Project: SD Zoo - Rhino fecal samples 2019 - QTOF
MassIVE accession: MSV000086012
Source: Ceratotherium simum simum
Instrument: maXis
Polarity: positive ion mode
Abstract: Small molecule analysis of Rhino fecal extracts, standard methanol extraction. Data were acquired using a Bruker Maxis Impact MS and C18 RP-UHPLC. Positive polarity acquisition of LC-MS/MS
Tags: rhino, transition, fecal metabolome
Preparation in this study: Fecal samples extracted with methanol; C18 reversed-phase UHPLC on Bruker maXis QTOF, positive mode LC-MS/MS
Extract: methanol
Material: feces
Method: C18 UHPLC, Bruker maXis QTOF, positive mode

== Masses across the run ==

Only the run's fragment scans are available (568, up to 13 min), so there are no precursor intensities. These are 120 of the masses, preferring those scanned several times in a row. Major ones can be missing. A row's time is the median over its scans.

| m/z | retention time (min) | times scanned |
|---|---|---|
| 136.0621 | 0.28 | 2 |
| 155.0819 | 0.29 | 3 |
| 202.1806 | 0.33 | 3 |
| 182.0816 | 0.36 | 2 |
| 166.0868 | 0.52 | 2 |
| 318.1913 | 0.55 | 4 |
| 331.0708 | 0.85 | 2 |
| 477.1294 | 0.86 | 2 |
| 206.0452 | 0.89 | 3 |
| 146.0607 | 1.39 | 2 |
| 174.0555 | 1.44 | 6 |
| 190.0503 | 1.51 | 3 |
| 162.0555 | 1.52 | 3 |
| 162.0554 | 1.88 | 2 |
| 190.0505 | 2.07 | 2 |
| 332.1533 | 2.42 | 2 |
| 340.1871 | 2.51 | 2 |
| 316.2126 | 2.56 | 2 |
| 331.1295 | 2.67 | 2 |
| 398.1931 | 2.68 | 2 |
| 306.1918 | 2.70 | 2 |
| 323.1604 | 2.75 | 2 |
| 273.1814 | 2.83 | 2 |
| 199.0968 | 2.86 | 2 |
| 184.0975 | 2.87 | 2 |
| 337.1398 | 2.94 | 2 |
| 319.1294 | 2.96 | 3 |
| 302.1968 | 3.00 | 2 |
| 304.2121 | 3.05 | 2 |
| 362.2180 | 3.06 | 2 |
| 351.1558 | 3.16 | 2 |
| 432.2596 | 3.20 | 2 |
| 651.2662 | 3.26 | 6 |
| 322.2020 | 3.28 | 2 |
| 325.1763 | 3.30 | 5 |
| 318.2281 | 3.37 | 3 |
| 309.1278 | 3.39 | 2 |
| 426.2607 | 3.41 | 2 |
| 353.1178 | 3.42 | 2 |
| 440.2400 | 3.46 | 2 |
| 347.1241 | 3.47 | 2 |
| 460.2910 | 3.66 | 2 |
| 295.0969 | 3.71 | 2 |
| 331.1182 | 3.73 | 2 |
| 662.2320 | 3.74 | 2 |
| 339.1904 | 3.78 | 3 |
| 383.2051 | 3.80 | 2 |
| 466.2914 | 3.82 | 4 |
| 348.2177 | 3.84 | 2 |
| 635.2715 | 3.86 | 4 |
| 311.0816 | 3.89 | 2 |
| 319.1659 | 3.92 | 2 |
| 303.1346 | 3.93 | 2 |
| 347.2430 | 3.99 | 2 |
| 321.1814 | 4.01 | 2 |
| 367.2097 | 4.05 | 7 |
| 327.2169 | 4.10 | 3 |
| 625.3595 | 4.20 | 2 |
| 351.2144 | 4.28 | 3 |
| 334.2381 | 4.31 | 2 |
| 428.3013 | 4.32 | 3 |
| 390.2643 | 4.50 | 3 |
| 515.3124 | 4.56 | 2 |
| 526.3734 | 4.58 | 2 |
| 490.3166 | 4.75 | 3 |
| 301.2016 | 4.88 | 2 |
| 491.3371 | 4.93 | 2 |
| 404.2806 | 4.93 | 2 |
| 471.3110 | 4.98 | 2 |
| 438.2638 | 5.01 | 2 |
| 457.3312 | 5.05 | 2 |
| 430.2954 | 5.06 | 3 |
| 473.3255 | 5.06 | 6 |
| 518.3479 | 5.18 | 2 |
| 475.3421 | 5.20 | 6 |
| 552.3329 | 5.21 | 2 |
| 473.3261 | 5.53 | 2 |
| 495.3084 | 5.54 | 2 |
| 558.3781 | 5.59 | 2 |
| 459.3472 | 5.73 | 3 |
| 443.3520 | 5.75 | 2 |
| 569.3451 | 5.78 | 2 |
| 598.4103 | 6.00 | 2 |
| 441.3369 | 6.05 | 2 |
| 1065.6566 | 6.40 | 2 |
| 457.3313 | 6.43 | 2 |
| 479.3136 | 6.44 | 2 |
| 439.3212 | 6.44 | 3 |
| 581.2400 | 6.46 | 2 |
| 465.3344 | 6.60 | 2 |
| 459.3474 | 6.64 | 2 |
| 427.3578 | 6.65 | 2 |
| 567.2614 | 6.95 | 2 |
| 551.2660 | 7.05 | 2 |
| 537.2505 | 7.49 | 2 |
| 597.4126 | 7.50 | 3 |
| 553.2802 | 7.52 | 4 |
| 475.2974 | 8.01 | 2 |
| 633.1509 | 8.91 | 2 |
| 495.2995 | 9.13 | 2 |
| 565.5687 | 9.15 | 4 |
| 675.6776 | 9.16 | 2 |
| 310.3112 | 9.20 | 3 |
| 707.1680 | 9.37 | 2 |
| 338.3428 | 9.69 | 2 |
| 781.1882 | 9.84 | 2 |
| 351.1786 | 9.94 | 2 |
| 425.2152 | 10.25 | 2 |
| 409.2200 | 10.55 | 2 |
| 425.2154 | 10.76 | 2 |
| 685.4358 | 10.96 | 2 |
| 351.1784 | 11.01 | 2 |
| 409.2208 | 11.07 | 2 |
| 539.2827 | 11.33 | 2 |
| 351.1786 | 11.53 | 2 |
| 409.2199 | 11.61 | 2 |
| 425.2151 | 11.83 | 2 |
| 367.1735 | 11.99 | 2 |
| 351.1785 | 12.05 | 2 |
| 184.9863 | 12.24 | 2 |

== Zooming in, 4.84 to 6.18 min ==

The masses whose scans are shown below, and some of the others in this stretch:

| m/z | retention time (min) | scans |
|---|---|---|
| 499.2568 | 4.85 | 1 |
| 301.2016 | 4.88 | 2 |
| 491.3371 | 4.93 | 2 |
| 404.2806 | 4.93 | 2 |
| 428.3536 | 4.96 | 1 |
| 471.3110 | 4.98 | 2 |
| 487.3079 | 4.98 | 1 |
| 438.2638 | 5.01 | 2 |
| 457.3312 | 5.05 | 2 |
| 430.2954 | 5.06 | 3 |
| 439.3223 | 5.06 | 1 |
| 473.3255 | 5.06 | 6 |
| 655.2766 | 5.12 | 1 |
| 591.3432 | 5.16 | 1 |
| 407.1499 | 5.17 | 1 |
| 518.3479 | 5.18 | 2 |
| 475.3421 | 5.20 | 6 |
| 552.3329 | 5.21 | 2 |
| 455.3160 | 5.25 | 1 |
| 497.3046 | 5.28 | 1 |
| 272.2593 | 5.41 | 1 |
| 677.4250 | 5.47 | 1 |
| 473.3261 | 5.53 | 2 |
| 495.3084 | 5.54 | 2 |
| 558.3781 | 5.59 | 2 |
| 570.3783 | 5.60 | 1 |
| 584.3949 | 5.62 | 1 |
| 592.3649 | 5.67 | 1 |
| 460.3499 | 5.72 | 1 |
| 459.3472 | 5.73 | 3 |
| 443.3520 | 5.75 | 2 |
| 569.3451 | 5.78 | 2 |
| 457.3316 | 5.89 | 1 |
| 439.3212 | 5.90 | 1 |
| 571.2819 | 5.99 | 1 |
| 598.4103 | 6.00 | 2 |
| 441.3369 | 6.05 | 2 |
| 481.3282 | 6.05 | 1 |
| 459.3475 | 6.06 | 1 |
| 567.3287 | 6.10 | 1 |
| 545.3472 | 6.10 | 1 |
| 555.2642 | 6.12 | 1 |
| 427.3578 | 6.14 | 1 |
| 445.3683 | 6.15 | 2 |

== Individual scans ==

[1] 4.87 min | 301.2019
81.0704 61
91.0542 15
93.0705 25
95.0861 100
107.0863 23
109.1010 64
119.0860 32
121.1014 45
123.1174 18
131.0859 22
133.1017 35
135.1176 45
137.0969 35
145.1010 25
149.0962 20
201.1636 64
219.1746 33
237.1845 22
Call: C16H29O5+; most likely C16H28O5 as [M+H]+. No structure assigned. Estimated probability 0.98.
Peak assignments:
- 81.0704 = C6H9+
- 91.0542 = C7H7+
- 93.0705 = C7H9+
- 95.0861 = C7H11+
- 107.0863 = C8H11+
- 109.1010 = C8H13+
- 119.0860 = C9H11+
- 121.1014 = C9H13+
- 123.1174 = C9H15+
- 131.0859 = C10H11+
- 133.1017 = C10H13+
- 135.1176 = C10H15+
- 137.0969 = C9H13O+
- 145.1010 = C11H13+
- 149.0962 = C10H13O+
- 201.1636 = C15H21+
- 219.1746 = C15H23O+

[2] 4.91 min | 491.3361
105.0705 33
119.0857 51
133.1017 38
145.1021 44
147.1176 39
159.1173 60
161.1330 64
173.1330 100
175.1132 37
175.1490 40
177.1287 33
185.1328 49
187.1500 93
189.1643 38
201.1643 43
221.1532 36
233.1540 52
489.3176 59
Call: The ion is C29H47O6+. This scan alone may not settle the call. Estimated probability 0.93.
Peak assignments:
- 105.0705 = C8H9+
- 119.0857 = C9H11+
- 133.1017 = C10H13+
- 145.1021 = C11H13+
- 147.1176 = C11H15+
- 159.1173 = C12H15+
- 161.1330 = C12H17+
- 173.1330 = C13H17+
- 175.1132 = C12H15O+
- 175.1490 = C13H19+
- 177.1287 = C12H17O+
- 185.1328 = C14H17+
- 189.1643 = C14H21+
- 201.1643 = C15H21+
- 233.1540 = C15H21O2+

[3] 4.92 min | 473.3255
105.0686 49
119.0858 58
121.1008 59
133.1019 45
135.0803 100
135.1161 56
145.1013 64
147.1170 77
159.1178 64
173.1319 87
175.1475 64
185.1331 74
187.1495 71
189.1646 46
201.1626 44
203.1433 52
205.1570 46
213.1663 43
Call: The ion is C29H45O5+. Estimated probability 1.00.
Peak assignments:
- 119.0858 = C9H11+
- 121.1008 = C9H13+
- 133.1019 = C10H13+
- 135.0803 = C9H11O+
- 145.1013 = C11H13+
- 147.1170 = C11H15+
- 159.1178 = C12H15+
- 185.1331 = C14H17+
- 187.1495 = C14H19+
- 189.1646 = C14H21+
- 203.1433 = C14H19O+

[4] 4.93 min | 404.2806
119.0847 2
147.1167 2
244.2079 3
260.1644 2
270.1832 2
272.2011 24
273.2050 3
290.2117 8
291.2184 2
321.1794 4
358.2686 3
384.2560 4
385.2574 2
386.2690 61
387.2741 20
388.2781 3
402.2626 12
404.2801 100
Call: Ion formula probably C24H38NO4+. This scan alone may not settle the call. Estimated probability 0.76.
Peak assignments:
- 244.2079 = C17H26N+
- 272.2011 = C18H26NO+
- 290.2117 = C18H28NO2+
- 386.2690 = C24H36NO3+ (loss of H2O)
- 404.2801 = precursor

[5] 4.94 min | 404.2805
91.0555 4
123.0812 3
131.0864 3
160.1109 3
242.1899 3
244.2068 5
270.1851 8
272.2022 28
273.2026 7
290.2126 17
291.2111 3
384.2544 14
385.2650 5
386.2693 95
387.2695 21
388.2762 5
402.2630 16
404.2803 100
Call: Ion formula probably C24H38NO4+. This scan alone may not settle the call. Estimated probability 0.76.
Peak assignments:
- 91.0555 = C7H7+
- 244.2068 = C17H26N+
- 270.1851 = C18H24NO+
- 272.2022 = C18H26NO+
- 290.2126 = C18H28NO2+
- 386.2693 = C24H36NO3+ (loss of H2O)
- 404.2803 = precursor

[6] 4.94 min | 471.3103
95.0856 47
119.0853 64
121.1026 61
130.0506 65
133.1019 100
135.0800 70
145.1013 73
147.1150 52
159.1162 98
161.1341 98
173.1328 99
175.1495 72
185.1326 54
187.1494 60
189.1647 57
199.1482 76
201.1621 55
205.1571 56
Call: Ion formula probably C29H43O5+. This scan alone may not settle the call. Estimated probability 0.78.
Peak assignments:
- 95.0856 = C7H11+
- 119.0853 = C9H11+
- 121.1026 = C9H13+
- 133.1019 = C10H13+
- 135.0800 = C9H11O+
- 145.1013 = C11H13+
- 173.1328 = C13H17+
- 175.1495 = C13H19+
- 185.1326 = C14H17+
- 187.1494 = C14H19+
- 189.1647 = C14H21+
- 199.1482 = C15H19+

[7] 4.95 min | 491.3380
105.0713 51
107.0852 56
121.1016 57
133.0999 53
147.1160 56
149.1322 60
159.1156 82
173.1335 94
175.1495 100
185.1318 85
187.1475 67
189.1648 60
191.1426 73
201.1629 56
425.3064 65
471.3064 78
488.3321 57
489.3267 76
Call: The ion is C29H47O6+.

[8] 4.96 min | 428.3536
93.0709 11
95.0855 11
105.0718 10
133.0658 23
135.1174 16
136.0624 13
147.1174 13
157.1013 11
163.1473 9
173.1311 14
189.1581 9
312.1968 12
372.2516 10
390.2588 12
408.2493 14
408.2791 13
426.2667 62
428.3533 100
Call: Ion formula probably C28H46NO2+.

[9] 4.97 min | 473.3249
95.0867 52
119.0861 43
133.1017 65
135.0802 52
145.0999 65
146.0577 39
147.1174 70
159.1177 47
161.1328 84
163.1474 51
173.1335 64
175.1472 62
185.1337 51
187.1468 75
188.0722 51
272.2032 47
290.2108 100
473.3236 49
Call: C29H45O5+; most likely C29H44O5 as [M+H]+. No structure assigned. This scan alone may not settle the call. Estimated probability 0.77.
Peak assignments:
- 95.0867 = C7H11+
- 119.0861 = C9H11+
- 133.1017 = C10H13+
- 135.0802 = C9H11O+
- 147.1174 = C11H15+
- 159.1177 = C12H15+
- 161.1328 = C12H17+
- 173.1335 = C13H17+
- 185.1337 = C14H17+
- 473.3236 = precursor

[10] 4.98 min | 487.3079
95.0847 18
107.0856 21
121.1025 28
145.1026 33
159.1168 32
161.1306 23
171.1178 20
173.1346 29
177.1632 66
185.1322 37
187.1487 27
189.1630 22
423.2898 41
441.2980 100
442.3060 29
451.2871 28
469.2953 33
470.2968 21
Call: Ion formula probably C29H43O6+. Estimated probability 0.89.
Peak assignments:
- 107.0856 = C8H11+
- 121.1025 = C9H13+
- 145.1026 = C11H13+
- 159.1168 = C12H15+
- 171.1178 = C13H15+
- 185.1322 = C14H17+
- 187.1487 = C14H19+
- 423.2898 = C28H39O3+ (loss of CH2O2 + H2O)
- 451.2871 = C29H39O4+ (loss of 2 H2O)
- 469.2953 = C29H41O5+ (loss of H2O)

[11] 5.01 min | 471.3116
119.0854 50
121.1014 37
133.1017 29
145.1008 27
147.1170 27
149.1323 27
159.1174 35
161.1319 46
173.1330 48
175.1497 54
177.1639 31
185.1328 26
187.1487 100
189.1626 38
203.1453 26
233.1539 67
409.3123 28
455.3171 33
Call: Ion formula probably C29H43O5+. Estimated probability 0.81.
Peak assignments:
- 119.0854 = C9H11+
- 121.1014 = C9H13+
- 133.1017 = C10H13+
- 145.1008 = C11H13+
- 147.1170 = C11H15+
- 149.1323 = C11H17+
- 159.1174 = C12H15+
- 173.1330 = C13H17+
- 175.1497 = C13H19+
- 177.1639 = C13H21+
- 185.1328 = C14H17+
- 187.1487 = C14H19+
- 233.1539 = C15H21O2+
- 409.3123 = C28H41O2+ (loss of CH2O3)

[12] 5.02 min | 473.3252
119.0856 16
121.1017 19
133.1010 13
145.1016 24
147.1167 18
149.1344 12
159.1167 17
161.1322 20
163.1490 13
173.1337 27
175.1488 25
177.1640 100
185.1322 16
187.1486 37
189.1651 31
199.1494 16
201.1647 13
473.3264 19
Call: The ion is C29H45O5+. Estimated probability 0.95.
Peak assignments:
- 119.0856 = C9H11+
- 121.1017 = C9H13+
- 133.1010 = C10H13+
- 145.1016 = C11H13+
- 147.1167 = C11H15+
- 159.1167 = C12H15+
- 161.1322 = C12H17+
- 163.1490 = C12H19+
- 173.1337 = C13H17+
- 175.1488 = C13H19+
- 177.1640 = C13H21+
- 187.1486 = C14H19+
- 189.1651 = C14H21+
- 199.1494 = C15H19+
- 201.1647 = C15H21+
- 473.3264 = precursor

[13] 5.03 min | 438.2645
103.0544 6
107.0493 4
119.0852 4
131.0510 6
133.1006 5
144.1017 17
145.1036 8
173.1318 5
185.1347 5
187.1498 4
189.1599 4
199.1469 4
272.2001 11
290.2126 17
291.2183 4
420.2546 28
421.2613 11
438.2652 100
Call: Ion formula probably C27H36NO4+. Estimated probability 0.50.
Peak assignments:
- 103.0544 = C8H7+
- 107.0493 = C7H7O+
- 119.0852 = C9H11+
- 144.1017 = C7H14NO2+
- 187.1498 = C14H19+
- 290.2126 = C18H28NO2+
- 420.2546 = C27H34NO3+ (loss of H2O)
- 421.2613 = C27H35NO3+•
- 438.2652 = precursor

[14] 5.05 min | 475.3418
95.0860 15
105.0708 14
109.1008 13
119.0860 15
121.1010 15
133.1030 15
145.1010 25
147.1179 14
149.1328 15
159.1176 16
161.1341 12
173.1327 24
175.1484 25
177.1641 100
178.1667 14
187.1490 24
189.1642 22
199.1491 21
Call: C29H47O5+; most likely C29H46O5 as [M+H]+. No structure assigned. Estimated probability 0.92.
Peak assignments:
- 95.0860 = C7H11+
- 105.0708 = C8H9+
- 109.1008 = C8H13+
- 119.0860 = C9H11+
- 121.1010 = C9H13+
- 145.1010 = C11H13+
- 147.1179 = C11H15+
- 149.1328 = C11H17+
- 159.1176 = C12H15+
- 161.1341 = C12H17+
- 173.1327 = C13H17+
- 175.1484 = C13H19+
- 177.1641 = C13H21+
- 187.1490 = C14H19+
- 189.1642 = C14H21+
- 199.1491 = C15H19+

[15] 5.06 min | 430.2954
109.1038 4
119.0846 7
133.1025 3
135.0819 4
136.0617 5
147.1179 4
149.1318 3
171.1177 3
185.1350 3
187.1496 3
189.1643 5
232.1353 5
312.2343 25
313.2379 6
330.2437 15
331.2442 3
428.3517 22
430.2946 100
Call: Small ions: 171.1177 C13H15+, 147.1179 C11H15+. Formula: undetermined. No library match.

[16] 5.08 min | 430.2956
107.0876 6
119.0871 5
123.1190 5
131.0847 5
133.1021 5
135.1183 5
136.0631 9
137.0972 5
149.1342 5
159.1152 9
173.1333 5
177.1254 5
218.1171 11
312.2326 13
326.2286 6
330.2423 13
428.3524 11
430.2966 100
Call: Ion formula probably C26H40NO4+.

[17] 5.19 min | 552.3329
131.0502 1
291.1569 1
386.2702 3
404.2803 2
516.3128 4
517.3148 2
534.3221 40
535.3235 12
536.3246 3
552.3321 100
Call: Ion formula probably C33H46NO6+. Estimated probability 0.82.
Peak assignments:
- 386.2702 = C24H36NO3+
- 404.2803 = C24H38NO4+
- 516.3128 = C33H42NO4+ (loss of 2 H2O)
- 534.3221 = C33H44NO5+ (loss of H2O)
- 552.3321 = precursor

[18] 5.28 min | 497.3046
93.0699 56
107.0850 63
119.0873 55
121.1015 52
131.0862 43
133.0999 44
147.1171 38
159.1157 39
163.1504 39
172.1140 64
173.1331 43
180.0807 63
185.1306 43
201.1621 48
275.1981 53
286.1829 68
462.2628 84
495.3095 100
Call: Small ions: 173.1331 C13H17+, 147.1171 C11H15+, 131.0862 C10H11+, 121.1015 C9H13+, 93.0699 C7H9+. Formula: undetermined. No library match.

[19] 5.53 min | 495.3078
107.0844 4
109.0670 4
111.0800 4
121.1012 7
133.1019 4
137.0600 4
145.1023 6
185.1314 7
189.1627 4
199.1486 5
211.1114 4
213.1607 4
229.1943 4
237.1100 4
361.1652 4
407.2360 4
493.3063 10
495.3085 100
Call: C29H44NaO5+; most likely C29H44O5 as [M+Na]+. No structure assigned. Another ion of the same compound would help confirm this. Estimated probability 0.78.
Peak assignments:
- 111.0800 = C7H11O+
- 121.1012 = C9H13+
- 133.1019 = C10H13+
- 137.0600 = C8H9O2+
- 145.1023 = C11H13+
- 199.1486 = C15H19+
- 237.1100 = C11H18NaO4+

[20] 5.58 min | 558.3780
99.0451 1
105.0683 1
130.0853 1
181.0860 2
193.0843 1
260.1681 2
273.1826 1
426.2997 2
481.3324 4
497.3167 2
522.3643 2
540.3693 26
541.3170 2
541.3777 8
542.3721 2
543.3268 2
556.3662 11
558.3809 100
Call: Ion formula probably C31H53NNaO6+. Estimated probability 0.85.
Peak assignments:
- 99.0451 = C5H7O2+
- 181.0860 = C10H13O3+
- 193.0843 = C9H14NaO3+
- 273.1826 = C16H26NaO2+
- 426.2997 = C25H41NNaO3+
- 540.3693 = C31H51NNaO5+ (loss of H2O)
- 541.3777 = C31H52NNaO5+•
- 558.3809 = precursor

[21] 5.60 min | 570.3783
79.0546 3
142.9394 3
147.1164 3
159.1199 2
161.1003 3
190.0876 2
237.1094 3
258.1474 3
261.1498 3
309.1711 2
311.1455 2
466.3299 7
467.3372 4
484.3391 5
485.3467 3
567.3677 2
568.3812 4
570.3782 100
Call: Small ions: 79.0546 C6H7+. Formula: undetermined. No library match.

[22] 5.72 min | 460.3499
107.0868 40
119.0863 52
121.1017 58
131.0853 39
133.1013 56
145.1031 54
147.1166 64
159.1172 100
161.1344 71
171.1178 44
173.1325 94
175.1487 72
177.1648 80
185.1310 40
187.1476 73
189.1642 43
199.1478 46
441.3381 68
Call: Ion formula probably C29H47O4+. What was isolated is the M+1 isotope of that ion. Estimated probability 0.70.

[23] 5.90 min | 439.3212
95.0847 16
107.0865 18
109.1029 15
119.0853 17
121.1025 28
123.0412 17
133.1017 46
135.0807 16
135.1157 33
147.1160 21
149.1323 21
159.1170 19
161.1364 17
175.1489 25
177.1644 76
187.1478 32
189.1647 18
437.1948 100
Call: The ion is C29H43O3+. Estimated probability 0.95.
Peak assignments:
- 107.0865 = C8H11+
- 119.0853 = C9H11+
- 121.1025 = C9H13+
- 133.1017 = C10H13+
- 135.0807 = C9H11O+
- 149.1323 = C11H17+
- 159.1170 = C12H15+
- 175.1489 = C13H19+
- 177.1644 = C13H21+
- 189.1647 = C14H21+

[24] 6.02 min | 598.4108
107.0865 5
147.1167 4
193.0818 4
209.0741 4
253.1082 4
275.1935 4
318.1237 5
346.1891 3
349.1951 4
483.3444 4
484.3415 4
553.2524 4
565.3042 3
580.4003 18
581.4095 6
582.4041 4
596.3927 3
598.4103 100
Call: Ion formula probably C36H56NO6+. This scan alone may not settle the call.

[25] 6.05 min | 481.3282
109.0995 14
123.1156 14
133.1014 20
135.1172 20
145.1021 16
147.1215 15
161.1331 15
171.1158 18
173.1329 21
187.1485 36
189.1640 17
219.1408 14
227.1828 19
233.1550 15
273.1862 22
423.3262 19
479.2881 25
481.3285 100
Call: Ion formula probably C29H46NaO4+. Another ion of the same compound would help confirm this. Estimated probability 0.63.
Peak assignments:
- 133.1014 = C10H13+
- 135.1172 = C10H15+
- 145.1021 = C11H13+
- 161.1331 = C12H17+
- 173.1329 = C13H17+
- 187.1485 = C14H19+
- 189.1640 = C14H21+
- 233.1550 = C15H21O2+
- 273.1862 = C18H25O2+
- 481.3285 = precursor

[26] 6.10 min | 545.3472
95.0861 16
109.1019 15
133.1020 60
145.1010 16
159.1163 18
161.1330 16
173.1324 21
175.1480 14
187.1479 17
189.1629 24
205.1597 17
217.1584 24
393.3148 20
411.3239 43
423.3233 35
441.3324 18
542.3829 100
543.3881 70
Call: Small ions: 173.1324 C13H17+, 161.1330 C12H17+, 133.1020 C10H13+, 109.1019 C8H13+, 95.0861 C7H11+. Formula: undetermined. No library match.

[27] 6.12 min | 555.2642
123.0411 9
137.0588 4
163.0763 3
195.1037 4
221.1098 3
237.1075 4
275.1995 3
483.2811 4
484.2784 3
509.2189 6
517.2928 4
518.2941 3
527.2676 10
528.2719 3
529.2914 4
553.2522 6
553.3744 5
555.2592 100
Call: Formula: undetermined. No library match.

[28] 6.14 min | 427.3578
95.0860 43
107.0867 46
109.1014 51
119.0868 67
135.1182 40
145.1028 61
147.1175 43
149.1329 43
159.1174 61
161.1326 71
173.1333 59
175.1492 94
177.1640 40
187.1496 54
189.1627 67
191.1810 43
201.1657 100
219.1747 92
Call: The ion is C29H47O2+. Estimated probability 1.00. Class: Prenol lipids.
Peak assignments:
- 95.0860 = C7H11+
- 107.0867 = C8H11+
- 109.1014 = C8H13+
- 119.0868 = C9H11+
- 135.1182 = C10H15+
- 147.1175 = C11H15+
- 149.1329 = C11H17+
- 159.1174 = C12H15+
- 161.1326 = C12H17+
- 173.1333 = C13H17+
- 175.1492 = C13H19+
- 177.1640 = C13H21+
- 187.1496 = C14H19+
- 191.1810 = C14H23+
- 219.1747 = C15H23O+

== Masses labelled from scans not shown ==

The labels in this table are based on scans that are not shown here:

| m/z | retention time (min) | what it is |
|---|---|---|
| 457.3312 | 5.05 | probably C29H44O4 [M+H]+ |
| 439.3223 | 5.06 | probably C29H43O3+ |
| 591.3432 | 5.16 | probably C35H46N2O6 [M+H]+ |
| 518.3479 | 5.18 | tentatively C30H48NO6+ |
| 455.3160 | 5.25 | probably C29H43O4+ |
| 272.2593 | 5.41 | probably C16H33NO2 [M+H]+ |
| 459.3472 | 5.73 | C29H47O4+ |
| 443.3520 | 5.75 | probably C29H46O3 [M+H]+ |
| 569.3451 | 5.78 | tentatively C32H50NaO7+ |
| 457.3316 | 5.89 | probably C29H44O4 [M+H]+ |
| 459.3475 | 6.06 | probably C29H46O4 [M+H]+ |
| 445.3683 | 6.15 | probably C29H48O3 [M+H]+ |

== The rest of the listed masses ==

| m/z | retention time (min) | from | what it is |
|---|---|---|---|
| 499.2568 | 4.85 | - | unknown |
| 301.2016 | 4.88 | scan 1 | probably C16H28O5 [M+H]+ |
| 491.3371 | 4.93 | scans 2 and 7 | probably C29H47O6+ |
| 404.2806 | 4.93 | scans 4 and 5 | tentatively C24H38NO4+ |
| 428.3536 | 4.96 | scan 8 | tentatively C28H46NO2+ |
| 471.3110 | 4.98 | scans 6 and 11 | tentatively C29H43O5+ |
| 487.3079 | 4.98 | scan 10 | tentatively C29H43O6+ |
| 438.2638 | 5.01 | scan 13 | tentatively C27H36NO4+ |
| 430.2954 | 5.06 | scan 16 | tentatively C26H40NO4+ |
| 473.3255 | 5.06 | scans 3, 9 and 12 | probably C29H44O5 [M+H]+ |
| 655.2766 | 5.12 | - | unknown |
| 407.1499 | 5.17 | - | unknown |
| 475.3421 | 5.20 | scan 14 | probably C29H46O5 [M+H]+ |
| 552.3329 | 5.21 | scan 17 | tentatively C33H46NO6+ |
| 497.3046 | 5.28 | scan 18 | unknown |
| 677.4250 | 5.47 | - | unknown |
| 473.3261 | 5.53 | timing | probably [M+H]+ of the molecule that gives 495.3084 (C29H44O5) |
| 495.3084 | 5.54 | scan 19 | probably C29H44O5 [M+Na]+ |
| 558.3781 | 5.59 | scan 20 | tentatively C31H53NNaO6+ |
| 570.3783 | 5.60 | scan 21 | unknown |
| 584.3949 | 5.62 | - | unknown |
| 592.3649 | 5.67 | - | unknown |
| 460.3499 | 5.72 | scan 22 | perhaps an isotope peak of C29H47O4+ |
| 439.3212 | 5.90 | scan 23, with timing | probably [M+H-H2O]+ of the molecule that gives 457.3316 (C29H44O4) |
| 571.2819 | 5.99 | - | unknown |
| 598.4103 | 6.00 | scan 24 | tentatively C36H56NO6+ |
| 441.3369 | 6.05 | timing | probably [M+H-H2O]+ of the molecule that gives 459.3475 (C29H46O4) |
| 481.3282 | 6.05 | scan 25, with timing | probably [M+Na]+ of the molecule that gives 459.3475 (C29H46O4) |
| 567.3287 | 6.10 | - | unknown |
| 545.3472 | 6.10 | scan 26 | unknown |
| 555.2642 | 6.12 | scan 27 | unknown |
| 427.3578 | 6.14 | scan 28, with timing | probably [M+H-H2O]+ of the molecule that gives 445.3683 (C29H48O3) |

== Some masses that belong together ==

- At 5.54 min, 2 masses probably come from one molecule, C29H44O5: 495.3084 [M+Na]+ and 473.3261 [M+H]+.
- At 5.89 min, 2 masses probably come from one molecule, C29H44O4: 457.3316 [M+H]+ and 439.3212 [M+H-H2O]+.
- At 6.06 min, 3 masses probably come from one molecule, C29H46O4: 459.3475 [M+H]+, 481.3282 [M+Na]+ and 441.3369 [M+H-H2O]+.
- At 6.15 min, 2 masses probably come from one molecule, C29H48O3: 445.3683 [M+H]+ and 427.3578 [M+H-H2O]+.